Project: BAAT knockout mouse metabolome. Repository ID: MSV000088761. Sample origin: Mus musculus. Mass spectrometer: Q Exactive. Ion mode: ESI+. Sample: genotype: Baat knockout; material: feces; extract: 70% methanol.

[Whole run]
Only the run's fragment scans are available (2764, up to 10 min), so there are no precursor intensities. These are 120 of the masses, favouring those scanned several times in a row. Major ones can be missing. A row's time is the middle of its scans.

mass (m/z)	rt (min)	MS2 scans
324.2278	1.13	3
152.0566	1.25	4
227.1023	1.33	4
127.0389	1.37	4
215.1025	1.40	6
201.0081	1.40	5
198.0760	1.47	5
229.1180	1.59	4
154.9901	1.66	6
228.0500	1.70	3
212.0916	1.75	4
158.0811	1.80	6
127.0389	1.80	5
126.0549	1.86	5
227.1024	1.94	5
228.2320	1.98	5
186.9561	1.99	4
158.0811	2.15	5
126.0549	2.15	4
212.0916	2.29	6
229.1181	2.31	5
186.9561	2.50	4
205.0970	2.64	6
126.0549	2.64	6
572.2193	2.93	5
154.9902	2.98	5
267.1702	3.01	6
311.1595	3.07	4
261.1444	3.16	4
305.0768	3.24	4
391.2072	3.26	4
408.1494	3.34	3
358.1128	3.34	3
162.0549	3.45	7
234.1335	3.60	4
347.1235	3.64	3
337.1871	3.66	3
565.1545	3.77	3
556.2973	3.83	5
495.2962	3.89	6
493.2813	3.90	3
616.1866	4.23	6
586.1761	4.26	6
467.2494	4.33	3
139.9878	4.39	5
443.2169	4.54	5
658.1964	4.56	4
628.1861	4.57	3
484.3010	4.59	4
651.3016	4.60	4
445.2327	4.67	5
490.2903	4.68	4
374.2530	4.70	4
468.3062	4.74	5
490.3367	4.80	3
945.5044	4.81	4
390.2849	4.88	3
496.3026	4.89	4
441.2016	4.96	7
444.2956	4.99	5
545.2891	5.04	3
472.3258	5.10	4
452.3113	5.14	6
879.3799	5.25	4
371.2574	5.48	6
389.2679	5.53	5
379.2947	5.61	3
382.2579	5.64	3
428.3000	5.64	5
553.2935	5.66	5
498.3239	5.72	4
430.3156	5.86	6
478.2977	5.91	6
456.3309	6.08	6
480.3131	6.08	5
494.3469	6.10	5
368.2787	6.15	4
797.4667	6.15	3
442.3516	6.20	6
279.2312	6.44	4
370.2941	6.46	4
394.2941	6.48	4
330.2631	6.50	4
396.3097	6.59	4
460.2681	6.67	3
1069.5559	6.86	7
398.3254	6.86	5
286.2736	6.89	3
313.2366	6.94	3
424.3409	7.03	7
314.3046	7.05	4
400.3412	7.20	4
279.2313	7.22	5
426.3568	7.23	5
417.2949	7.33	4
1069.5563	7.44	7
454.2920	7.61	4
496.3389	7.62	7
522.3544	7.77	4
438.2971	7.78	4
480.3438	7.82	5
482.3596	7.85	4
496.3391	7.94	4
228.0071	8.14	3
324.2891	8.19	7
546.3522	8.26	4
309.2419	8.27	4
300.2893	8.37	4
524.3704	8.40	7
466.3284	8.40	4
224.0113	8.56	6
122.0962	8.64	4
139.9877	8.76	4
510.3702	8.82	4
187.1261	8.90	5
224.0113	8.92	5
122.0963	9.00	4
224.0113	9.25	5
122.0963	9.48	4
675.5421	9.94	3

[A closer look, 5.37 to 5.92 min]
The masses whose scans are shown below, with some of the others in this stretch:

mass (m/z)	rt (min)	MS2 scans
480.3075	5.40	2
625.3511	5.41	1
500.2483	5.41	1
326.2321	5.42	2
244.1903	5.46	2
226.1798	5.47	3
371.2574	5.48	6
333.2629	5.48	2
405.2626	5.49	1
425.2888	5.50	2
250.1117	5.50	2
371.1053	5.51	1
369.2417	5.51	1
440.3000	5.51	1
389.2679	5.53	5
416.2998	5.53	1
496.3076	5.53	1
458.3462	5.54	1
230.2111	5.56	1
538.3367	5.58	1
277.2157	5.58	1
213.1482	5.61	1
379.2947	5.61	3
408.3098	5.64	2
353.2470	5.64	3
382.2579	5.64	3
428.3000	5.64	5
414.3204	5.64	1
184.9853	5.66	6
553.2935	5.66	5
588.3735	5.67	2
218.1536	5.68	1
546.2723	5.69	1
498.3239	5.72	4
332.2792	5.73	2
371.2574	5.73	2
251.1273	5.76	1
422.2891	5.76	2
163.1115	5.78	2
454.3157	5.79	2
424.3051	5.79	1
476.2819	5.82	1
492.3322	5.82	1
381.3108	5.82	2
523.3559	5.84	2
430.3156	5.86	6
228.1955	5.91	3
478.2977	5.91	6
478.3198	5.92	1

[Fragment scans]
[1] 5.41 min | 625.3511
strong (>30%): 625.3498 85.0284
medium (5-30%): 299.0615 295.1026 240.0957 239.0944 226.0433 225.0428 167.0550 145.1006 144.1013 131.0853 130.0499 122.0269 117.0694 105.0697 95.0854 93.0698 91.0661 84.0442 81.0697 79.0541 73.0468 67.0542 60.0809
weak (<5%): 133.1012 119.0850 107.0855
Small ions: 145.1006 C11H13+, 133.1012 C10H13+, 131.0853 C10H11+, 130.0499 C5H8NO3+, 119.0850 C9H11+, 117.0694 C9H9+, 107.0855 C8H11+, 105.0697 C8H9+, 95.0854 C7H11+, 93.0698 C7H9+, 85.0284 C4H5O2+, 84.0442 C4H6NO+, 81.0697 C6H9+, 79.0541 C6H7+, 67.0542 C5H7+, 60.0809 C3H10N+. No formula scored well. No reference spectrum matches.

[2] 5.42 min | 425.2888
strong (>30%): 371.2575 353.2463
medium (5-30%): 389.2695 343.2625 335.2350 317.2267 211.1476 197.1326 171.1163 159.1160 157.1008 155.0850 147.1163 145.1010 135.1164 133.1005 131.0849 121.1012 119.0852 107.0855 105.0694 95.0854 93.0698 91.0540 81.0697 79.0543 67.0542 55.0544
Ion C24H41O6+, likely [M+H]+ of C24H40O6; structure open. Confidence 0.92. Class: Steroids and steroid derivatives.
Chance of each structure for C24H40O6 [M+H]+: CC(CCC(=O)O)C1CCC2C3C(O)C(O)C4CC(O)CCC4(C)C3CC(O)C12C: 0.17; CC(CCC(=O)O)C1(O)CCC2C3C(O)CC4CC(O)CCC4(C)C3CC(O)C21C: 0.12; CC(CCC(=O)O)C1C(O)CC2C3C(O)CC4CC(O)CCC4(C)C3CC(O)C21C: 0.08; 1beta-Hydroxycholic acid, CC(CCC(=O)O)C1CCC2C3C(O)CC4CC(O)CC(O)C4(C)C3CC(O)C12C: 0.08; not listed: 0.55
Assigned peaks: 389.2695 C24H37O4+; 371.2575 C24H35O3+; 353.2463 C24H33O2+; 343.2625 C23H35O2+; 211.1476 C16H19+; 197.1326 C15H17+; 171.1163 C13H15+; 159.1160 C12H15+; 157.1008 C12H13+; 155.0850 C12H11+; 147.1163 C11H15+; 145.1010 C11H13+; 135.1164 C10H15+; 133.1005 C10H13+; 131.0849 C10H11+; 121.1012 C9H13+; 119.0852 C9H11+; 107.0855 C8H11+; 105.0694 C8H9+; 95.0854 C7H11+; 93.0698 C7H9+; 91.0540 C7H7+; 81.0697 C6H9+; 79.0543 C6H7+; 67.0542 C5H7+; 55.0544 C4H7+

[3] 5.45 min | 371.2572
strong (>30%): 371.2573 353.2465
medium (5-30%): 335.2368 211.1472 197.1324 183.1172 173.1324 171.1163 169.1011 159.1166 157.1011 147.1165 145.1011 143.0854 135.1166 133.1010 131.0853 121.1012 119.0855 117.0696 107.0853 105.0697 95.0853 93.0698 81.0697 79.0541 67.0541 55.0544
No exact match. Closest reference: Gitoxigenin, CC12CCC(O)CC1CCC1C2CCC2(C)C(C3=CC(=O)OC3)C(O)CC12O ([M+H-H2O]+ 373.2373), shifted by -1.9793 (+CH2 -O). Ion formula C24H35O3+. Treat the relationship as a lead only.
Assigned peaks: 371.2573 precursor; 353.2465 C24H33O2+; 335.2368 C24H31O+; 211.1472 C16H19+; 197.1324 C15H17+; 183.1172 C14H15+; 173.1324 C13H17+; 171.1163 C13H15+; 169.1011 C13H13+; 159.1166 C12H15+; 157.1011 C12H13+; 147.1165 C11H15+; 145.1011 C11H13+; 143.0854 C11H11+; 135.1166 C10H15+; 133.1010 C10H13+; 131.0853 C10H11+; 121.1012 C9H13+; 119.0855 C9H11+; 117.0696 C9H9+; 107.0853 C8H11+; 105.0697 C8H9+; 95.0853 C7H11+; 93.0698 C7H9+; 81.0697 C6H9+; 79.0541 C6H7+; 67.0541 C5H7+

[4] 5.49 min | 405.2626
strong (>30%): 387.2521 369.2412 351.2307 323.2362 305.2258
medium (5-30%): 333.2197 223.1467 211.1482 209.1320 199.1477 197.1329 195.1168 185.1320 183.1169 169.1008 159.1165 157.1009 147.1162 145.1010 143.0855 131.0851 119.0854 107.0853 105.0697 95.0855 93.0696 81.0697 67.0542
[M+H]+ of C24H36O5; probably 3a-7,12-diketo-cholanic-acid, CC(CCC(=O)O)C1CCC2C3C(=O)CC4CC(O)CCC4(C)C3CC(=O)C12C or a near isomer. Confidence 0.82.
Chance of each structure for C24H36O5 [M+H]+: 3a-7,12-diketo-cholanic-acid, CC(CCC(=O)O)C1CCC2C3C(=O)CC4CC(O)CCC4(C)C3CC(=O)C12C: 0.44; CC(CCC(=O)O)C1CC(=O)C2=C3CCC4CC(O)CCC4(C)C3CC(O)C21C: 0.05; CC12CCC(O)CC1CC(=O)C1(C)C2CC(=O)C2(C)C(CCCC(=O)O)CCC21: 0.05; 3alpha-Hydroxy-11,12-dioxo-5beta-cholan-24-oic Acid, CC(CCC(=O)O)C1CCC2C3CCC4CC(O)CCC4(C)C3C(=O)C(=O)C12C: 0.04; 2beta,3beta-Dihydroxy-6-oxo-5alpha-chol-7-en-24-oic acid, CC(CCC(=O)O)C1CCC2C3=CC(=O)C4CC(O)C(O)CC4(C)C3CCC21C: 0.03; not listed: 0.39
Assigned peaks: 387.2521 C24H35O4+; 369.2412 C24H33O3+; 351.2307 C24H31O2+; 333.2197 C24H29O+; 323.2362 C23H31O+; 305.2258 C23H29+; 211.1482 C16H19+; 209.1320 C16H17+; 199.1477 C15H19+; 197.1329 C15H17+; 195.1168 C15H15+; 185.1320 C14H17+; 183.1169 C14H15+; 169.1008 C13H13+; 159.1165 C12H15+; 157.1009 C12H13+; 147.1162 C11H15+; 145.1010 C11H13+; 143.0855 C11H11+; 131.0851 C10H11+; 119.0854 C9H11+; 107.0853 C8H11+; 105.0697 C8H9+; 95.0855 C7H11+; 93.0696 C7H9+; 81.0697 C6H9+; 67.0542 C5H7+

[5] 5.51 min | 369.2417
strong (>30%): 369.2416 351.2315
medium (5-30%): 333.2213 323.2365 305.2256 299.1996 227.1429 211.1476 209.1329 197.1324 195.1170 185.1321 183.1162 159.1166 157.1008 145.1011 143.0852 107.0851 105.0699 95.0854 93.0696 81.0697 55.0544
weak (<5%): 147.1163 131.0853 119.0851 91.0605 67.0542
Comes out with scan 4, and together they fit one molecule, C24H36O5, as [M+H]+ there and [M+H-2H2O]+ here. So this ion is probably C24H33O3+.
Assigned peaks: 369.2416 precursor; 351.2315 C24H31O2+; 333.2213 C24H29O+; 323.2365 C23H31O+; 305.2256 C23H29+; 299.1996 C20H27O2+; 227.1429 C16H19O+; 211.1476 C16H19+; 209.1329 C16H17+; 197.1324 C15H17+; 195.1170 C15H15+; 185.1321 C14H17+; 183.1162 C14H15+; 159.1166 C12H15+; 157.1008 C12H13+; 147.1163 C11H15+; 145.1011 C11H13+; 143.0852 C11H11+; 131.0853 C10H11+; 119.0851 C9H11+; 107.0851 C8H11+; 105.0699 C8H9+; 95.0854 C7H11+; 93.0696 C7H9+; 81.0697 C6H9+; 67.0542 C5H7+; 55.0544 C4H7+

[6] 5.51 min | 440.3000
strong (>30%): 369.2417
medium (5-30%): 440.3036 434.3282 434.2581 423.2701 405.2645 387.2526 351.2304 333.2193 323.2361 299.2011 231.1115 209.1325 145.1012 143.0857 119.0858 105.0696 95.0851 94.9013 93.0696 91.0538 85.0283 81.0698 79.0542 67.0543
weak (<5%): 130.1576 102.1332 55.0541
Ion C24H42NO6+, likely [M+NH4]+ of C24H38O6; structure open. Confidence 0.95.
Assigned peaks: 440.3036 precursor; 405.2645 C24H37O5+; 387.2526 C24H35O4+; 369.2417 C24H33O3+; 351.2304 C24H31O2+; 323.2361 C23H31O+; 209.1325 C16H17+; 145.1012 C11H13+; 143.0857 C11H11+; 119.0858 C9H11+; 105.0696 C8H9+; 95.0851 C7H11+; 93.0696 C7H9+; 91.0538 C7H7+; 85.0283 C4H5O2+; 81.0698 C6H9+; 79.0542 C6H7+; 67.0543 C5H7+; 55.0541 C4H7+

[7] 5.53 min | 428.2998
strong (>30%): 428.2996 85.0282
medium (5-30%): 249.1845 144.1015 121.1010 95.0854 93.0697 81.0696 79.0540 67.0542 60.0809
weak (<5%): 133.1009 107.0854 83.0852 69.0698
Fragments are those of a acylcarnitine. Mass fits CAR 16:2;O2, C23H41NO6, as [M+H]+. The places of the oxygens and of any double bond are not determined.
Assigned peaks: 428.2996 precursor; 249.1845 C16H25O2+; 144.1015 C7H14NO2+; 133.1009 C10H13+; 121.1010 C9H13+; 107.0854 C8H11+; 95.0854 C7H11+; 93.0697 C7H9+; 85.0282 C4H5O2+; 83.0852 C6H11+; 81.0696 C6H9+; 79.0540 C6H7+; 69.0698 C5H9+; 67.0542 C5H7+; 60.0809 C3H10N+

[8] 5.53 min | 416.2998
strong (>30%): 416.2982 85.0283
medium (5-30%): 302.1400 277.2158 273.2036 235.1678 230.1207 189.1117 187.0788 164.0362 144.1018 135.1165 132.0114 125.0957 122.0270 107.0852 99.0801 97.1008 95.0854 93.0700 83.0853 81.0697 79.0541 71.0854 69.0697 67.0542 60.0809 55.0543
Fragments are those of a acylcarnitine. Mass fits CAR 15:1;O2, C22H41NO6, as [M+H]+.
Assigned peaks: 416.2982 precursor; 189.1117 C9H17O4+; 144.1018 C7H14NO2+; 135.1165 C10H15+; 125.0957 C8H13O+; 107.0852 C8H11+; 99.0801 C6H11O+; 97.1008 C7H13+; 95.0854 C7H11+; 93.0700 C7H9+; 85.0283 C4H5O2+; 83.0853 C6H11+; 81.0697 C6H9+; 79.0541 C6H7+; 71.0854 C5H11+; 69.0697 C5H9+; 67.0542 C5H7+; 60.0809 C3H10N+; 55.0543 C4H7+

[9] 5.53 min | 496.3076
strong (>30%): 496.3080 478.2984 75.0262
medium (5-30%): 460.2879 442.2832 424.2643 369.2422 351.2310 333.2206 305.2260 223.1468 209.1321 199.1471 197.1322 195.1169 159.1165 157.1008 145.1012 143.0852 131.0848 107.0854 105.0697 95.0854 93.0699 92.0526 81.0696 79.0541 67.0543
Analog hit: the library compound | CSCCNC1CCC2(C)C(C1)CC(O)C1C2CC(O)C2(C)C(C(C)CCC(=O)O)CCC12 | [M+H]+ | delta +13.9793 | +O -H2. Ion C27H46NO5S+, neutral C27H45NO5S. The scaffold is a hypothesis.
Assigned peaks: 496.3080 precursor; 478.2984 C27H44NO4S+; 460.2879 C27H42NO3S+; 369.2422 C24H33O3+; 351.2310 C24H31O2+; 333.2206 C24H29O+; 209.1321 C16H17+; 199.1471 C15H19+; 197.1322 C15H17+; 159.1165 C12H15+; 157.1008 C12H13+; 145.1012 C11H13+; 143.0852 C11H11+; 131.0848 C10H11+; 107.0854 C8H11+; 105.0697 C8H9+; 95.0854 C7H11+; 93.0699 C7H9+; 92.0526 C3H10NS+; 81.0696 C6H9+; 75.0262 C3H7S+; 67.0543 C5H7+

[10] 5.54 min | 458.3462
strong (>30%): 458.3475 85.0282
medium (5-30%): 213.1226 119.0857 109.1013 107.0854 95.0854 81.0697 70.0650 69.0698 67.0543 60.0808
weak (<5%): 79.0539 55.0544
Fragments are those of a acylcarnitine. Mass fits CAR 18:1;O2, C25H47NO6, as [M+H]+. Only the carbons, unsaturation and extra oxygens of the chain are known.
Assigned peaks: 458.3475 precursor; 119.0857 C9H11+; 109.1013 C8H13+; 107.0854 C8H11+; 95.0854 C7H11+; 85.0282 C4H5O2+; 81.0697 C6H9+; 79.0539 C6H7+; 70.0650 C4H8N+; 69.0698 C5H9+; 67.0543 C5H7+; 60.0808 C3H10N+; 55.0544 C4H7+

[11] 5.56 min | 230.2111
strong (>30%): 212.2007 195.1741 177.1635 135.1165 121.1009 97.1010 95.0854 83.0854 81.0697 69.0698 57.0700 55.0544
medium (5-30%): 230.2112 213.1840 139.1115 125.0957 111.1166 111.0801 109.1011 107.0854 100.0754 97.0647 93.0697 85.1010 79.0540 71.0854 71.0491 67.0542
The ion is C13H28NO2+. Confidence 0.99.
Assigned peaks: 230.2112 precursor; 213.1840 C13H25O2+; 212.2007 C13H26NO+; 195.1741 C13H23O+; 177.1635 C13H21+; 135.1165 C10H15+; 125.0957 C8H13O+; 121.1009 C9H13+; 111.1166 C8H15+; 111.0801 C7H11O+; 109.1011 C8H13+; 107.0854 C8H11+; 100.0754 C5H10NO+; 97.1010 C7H13+; 97.0647 C6H9O+; 95.0854 C7H11+; 93.0697 C7H9+; 85.1010 C6H13+; 83.0854 C6H11+; 81.0697 C6H9+; 79.0540 C6H7+; 71.0854 C5H11+; 71.0491 C4H7O+; 69.0698 C5H9+; 67.0542 C5H7+; 57.0700 C4H9+; 55.0544 C4H7+

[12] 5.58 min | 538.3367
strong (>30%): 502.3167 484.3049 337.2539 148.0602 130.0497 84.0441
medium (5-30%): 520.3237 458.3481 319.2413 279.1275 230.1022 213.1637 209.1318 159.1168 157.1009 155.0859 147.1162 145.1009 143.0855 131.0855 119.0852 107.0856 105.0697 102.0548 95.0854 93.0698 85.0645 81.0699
Level 3: C29H47NO8 | [M+H]+ | Glu-CA or isomer | CC(CCC(=O)NC(CCC(=O)O)C(=O)O)C1CCC2C3C(O)CC4CC(O)CCC4(C)C3CC(O)C12C Alternative with the same formula: Glu-aMCA (CC(CCC(=O)NC(CCC(=O)O)C(=O)O)C1CCC2C3C(O)C(O)C4CC(O)CCC4(C)C3CCC12C).
Assigned peaks: 502.3167 C29H44NO6+; 484.3049 C29H42NO5+; 230.1022 C10H16NO5+; 213.1637 C16H21+; 209.1318 C16H17+; 159.1168 C12H15+; 157.1009 C12H13+; 148.0602 C5H10NO4+; 147.1162 C11H15+; 145.1009 C11H13+; 131.0855 C10H11+; 130.0497 C5H8NO3+; 119.0852 C9H11+; 107.0856 C8H11+; 105.0697 C8H9+; 102.0548 C4H8NO2+; 95.0854 C7H11+; 84.0441 C4H6NO+; 81.0699 C6H9+

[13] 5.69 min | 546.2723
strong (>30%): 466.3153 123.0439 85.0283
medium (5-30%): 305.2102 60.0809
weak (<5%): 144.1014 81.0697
Ion C26H44NO9S+, likely [M+H]+ of C26H43NO9S; structure open. Confidence 0.97.
Chance of each structure for C26H43NO9S [M+H]+: C[N+](C)(C)CC(CC(=O)[O-])OC(=O)CCCCCCCCCCCCc1cc(O)cc(OS(=O)(=O)O)c1 (in silico): 0.22; not listed: 0.78
Assigned peaks: 466.3153 C26H44NO6+; 305.2102 C19H29O3+; 144.1014 C7H14NO2+; 123.0439 C7H7O2+; 85.0283 C4H5O2+; 81.0697 C6H9+; 60.0809 C3H10N+

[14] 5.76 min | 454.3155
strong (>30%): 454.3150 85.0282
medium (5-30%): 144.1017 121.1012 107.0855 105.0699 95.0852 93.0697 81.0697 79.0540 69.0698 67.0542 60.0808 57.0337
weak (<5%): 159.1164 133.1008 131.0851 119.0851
[M+H]+ of CAR 18:3;O2, C25H43NO6 (rule-based lipid annotation).
Assigned peaks: 454.3150 precursor; 159.1164 C12H15+; 144.1017 C7H14NO2+; 133.1008 C10H13+; 131.0851 C10H11+; 121.1012 C9H13+; 119.0851 C9H11+; 107.0855 C8H11+; 105.0699 C8H9+; 95.0852 C7H11+; 93.0697 C7H9+; 85.0282 C4H5O2+; 81.0697 C6H9+; 79.0540 C6H7+; 69.0698 C5H9+; 67.0542 C5H7+; 60.0808 C3H10N+; 57.0337 C3H5O+

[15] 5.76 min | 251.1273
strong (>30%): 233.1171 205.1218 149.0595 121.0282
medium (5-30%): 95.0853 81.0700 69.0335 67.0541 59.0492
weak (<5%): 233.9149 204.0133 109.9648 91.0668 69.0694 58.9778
Ion C14H19O4+, likely [M+H]+ of C14H18O4; structure open. Confidence 0.96.
Chance of each structure for C14H18O4 [M+H]+: 5-(4-ethoxyphenyl)-3-methyl-5-oxopentanoic acid, CCOc1ccc(C(=O)CC(C)CC(=O)O)cc1: 0.22; 6-(4-ethoxyphenyl)-6-oxohexanoic acid, CCOc1ccc(C(=O)CCCCC(=O)O)cc1: 0.17; not listed: 0.61
Assigned peaks: 233.1171 C14H17O3+; 205.1218 C13H17O2+; 149.0595 C9H9O2+; 121.0282 C7H5O2+; 95.0853 C7H11+; 81.0700 C6H9+; 69.0694 C5H9+; 69.0335 C4H5O+; 67.0541 C5H7+; 59.0492 C3H7O+

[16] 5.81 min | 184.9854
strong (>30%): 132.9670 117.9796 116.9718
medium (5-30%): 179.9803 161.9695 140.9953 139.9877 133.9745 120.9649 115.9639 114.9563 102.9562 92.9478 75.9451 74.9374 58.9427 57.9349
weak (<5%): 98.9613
Likely inorganic or metal-containing ion. Confidence 0.80.

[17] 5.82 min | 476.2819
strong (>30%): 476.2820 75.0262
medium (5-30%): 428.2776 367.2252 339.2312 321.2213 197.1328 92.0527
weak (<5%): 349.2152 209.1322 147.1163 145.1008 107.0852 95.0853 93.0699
The ion is C27H42NO4S+. Confidence 0.92.
Assigned peaks: 476.2820 precursor; 428.2776 C26H38NO4+; 367.2252 C24H31O3+; 349.2152 C24H29O2+; 339.2312 C23H31O2+; 321.2213 C23H29O+; 209.1322 C16H17+; 197.1328 C15H17+; 147.1163 C11H15+; 145.1008 C11H13+; 107.0852 C8H11+; 95.0853 C7H11+; 93.0699 C7H9+; 92.0527 C3H10NS+; 75.0262 C3H7S+

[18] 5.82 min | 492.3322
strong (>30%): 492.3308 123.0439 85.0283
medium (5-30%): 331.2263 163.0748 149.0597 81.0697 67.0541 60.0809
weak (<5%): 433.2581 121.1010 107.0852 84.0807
Ion C28H46NO6+, likely [M+H]+ of C28H45NO6; structure open. Confidence 0.89. Class: Fatty Acyls.
Chance of each structure for C28H45NO6 [M+H]+: C[N+](C)(C)CC(CC(=O)[O-])OC(=O)CCCCCC=CCCCCCCCc1cc(O)cc(O)c1 (in silico): 0.18; not listed: 0.82
Assigned peaks: 492.3308 precursor; 433.2581 C25H37O6+; 331.2263 C21H31O3+; 163.0748 C10H11O2+; 149.0597 C9H9O2+; 123.0439 C7H7O2+; 121.1010 C9H13+; 107.0852 C8H11+; 85.0283 C4H5O2+; 84.0807 C5H10N+; 81.0697 C6H9+; 67.0541 C5H7+; 60.0809 C3H10N+

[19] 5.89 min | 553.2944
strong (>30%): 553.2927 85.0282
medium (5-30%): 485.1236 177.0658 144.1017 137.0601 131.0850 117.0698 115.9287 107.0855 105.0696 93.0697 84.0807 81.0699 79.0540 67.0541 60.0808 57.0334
Small ions: 144.1017 C7H14NO2+, 137.0601 C8H9O2+, 131.0850 C10H11+, 117.0698 C9H9+, 107.0855 C8H11+, 105.0696 C8H9+, 93.0697 C7H9+, 85.0282 C4H5O2+, 84.0807 C5H10N+, 81.0699 C6H9+, 79.0540 C6H7+, 67.0541 C5H7+, 60.0808 C3H10N+, 57.0334 C3H5O+. Formula candidates: C28H45N2O7S+ 0.11. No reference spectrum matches.

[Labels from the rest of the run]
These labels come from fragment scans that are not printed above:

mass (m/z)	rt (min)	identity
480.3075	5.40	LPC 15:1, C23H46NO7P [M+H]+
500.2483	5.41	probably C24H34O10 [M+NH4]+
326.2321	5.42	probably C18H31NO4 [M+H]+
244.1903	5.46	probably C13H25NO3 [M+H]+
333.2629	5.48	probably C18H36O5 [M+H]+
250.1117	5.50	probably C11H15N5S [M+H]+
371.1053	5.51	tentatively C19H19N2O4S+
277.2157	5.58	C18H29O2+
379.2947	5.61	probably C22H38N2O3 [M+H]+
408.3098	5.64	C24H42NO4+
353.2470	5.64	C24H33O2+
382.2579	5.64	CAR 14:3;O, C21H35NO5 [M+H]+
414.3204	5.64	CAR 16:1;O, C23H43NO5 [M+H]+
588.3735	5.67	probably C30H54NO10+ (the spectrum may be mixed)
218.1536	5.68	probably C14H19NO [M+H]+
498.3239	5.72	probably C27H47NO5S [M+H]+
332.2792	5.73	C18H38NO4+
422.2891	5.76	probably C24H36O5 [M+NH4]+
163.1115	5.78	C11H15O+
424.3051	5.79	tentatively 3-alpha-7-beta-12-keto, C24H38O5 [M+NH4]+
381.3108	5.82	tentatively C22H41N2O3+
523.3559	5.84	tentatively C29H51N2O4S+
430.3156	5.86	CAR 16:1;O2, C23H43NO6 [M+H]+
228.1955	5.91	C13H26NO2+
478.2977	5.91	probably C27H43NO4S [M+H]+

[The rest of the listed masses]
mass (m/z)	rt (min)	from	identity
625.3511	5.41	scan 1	unlabelled
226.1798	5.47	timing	probably [M+H-H2O]+ of the molecule that gives 244.1903 (C13H25NO3)
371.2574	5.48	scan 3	C24H35O3+
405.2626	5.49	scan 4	likely 3a-7,12-diketo-cholanic-acid or an isomer, C24H36O5 [M+H]+
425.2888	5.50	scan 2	probably C24H40O6 [M+H]+
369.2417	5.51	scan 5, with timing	probably [M+H-2H2O]+ of the molecule that gives 405.2626 (likely 3a-7,12-diketo-cholanic-acid or an isomer)
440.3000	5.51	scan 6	probably C24H38O6 [M+NH4]+
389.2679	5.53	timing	probably [M+H-2H2O]+ of the molecule that gives 425.2888 (C24H40O6)
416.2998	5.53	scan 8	CAR 15:1;O2, C22H41NO6 [M+H]+
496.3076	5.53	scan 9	probably C27H45NO5S [M+H]+
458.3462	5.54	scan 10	CAR 18:1;O2, C25H47NO6 [M+H]+
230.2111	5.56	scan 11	C13H28NO2+
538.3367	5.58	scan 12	tentatively Glu-CA or an isomer, C29H47NO8 [M+H]+
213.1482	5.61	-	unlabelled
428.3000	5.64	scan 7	CAR 16:2;O2, C23H41NO6 [M+H]+
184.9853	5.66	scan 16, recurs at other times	probably an inorganic or metal-containing ion (perhaps background, or a peak's tail)
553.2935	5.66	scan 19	unlabelled
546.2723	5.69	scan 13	probably C26H43NO9S [M+H]+
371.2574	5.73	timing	probably [M+H-2H2O]+ of the molecule that gives 424.3051 (tentatively 3-alpha-7-beta-12-keto)
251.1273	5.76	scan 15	probably C14H18O4 [M+H]+
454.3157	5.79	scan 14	CAR 18:3;O2, C25H43NO6 [M+H]+
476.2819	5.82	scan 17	C27H42NO4S+
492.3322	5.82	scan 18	probably C28H45NO6 [M+H]+
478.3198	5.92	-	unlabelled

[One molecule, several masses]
- At 5.46 min, 2 masses probably come from one molecule, C13H25NO3: 244.1903 [M+H]+ and 226.1798 [M+H-H2O]+.
- At 5.49 min, 2 masses probably come from one molecule, likely 3a-7,12-diketo-cholanic-acid or an isomer (C24H36O5): 405.2626 [M+H]+ and 369.2417 [M+H-2H2O]+.
- At 5.50 min, 2 masses probably come from one molecule, C24H40O6: 425.2888 [M+H]+ and 389.2679 [M+H-2H2O]+.
- At 5.79 min, 2 masses probably come from one molecule, tentatively 3-alpha-7-beta-12-keto (C24H38O5): 424.3051 [M+NH4]+ and 371.2574 [M+H-2H2O]+.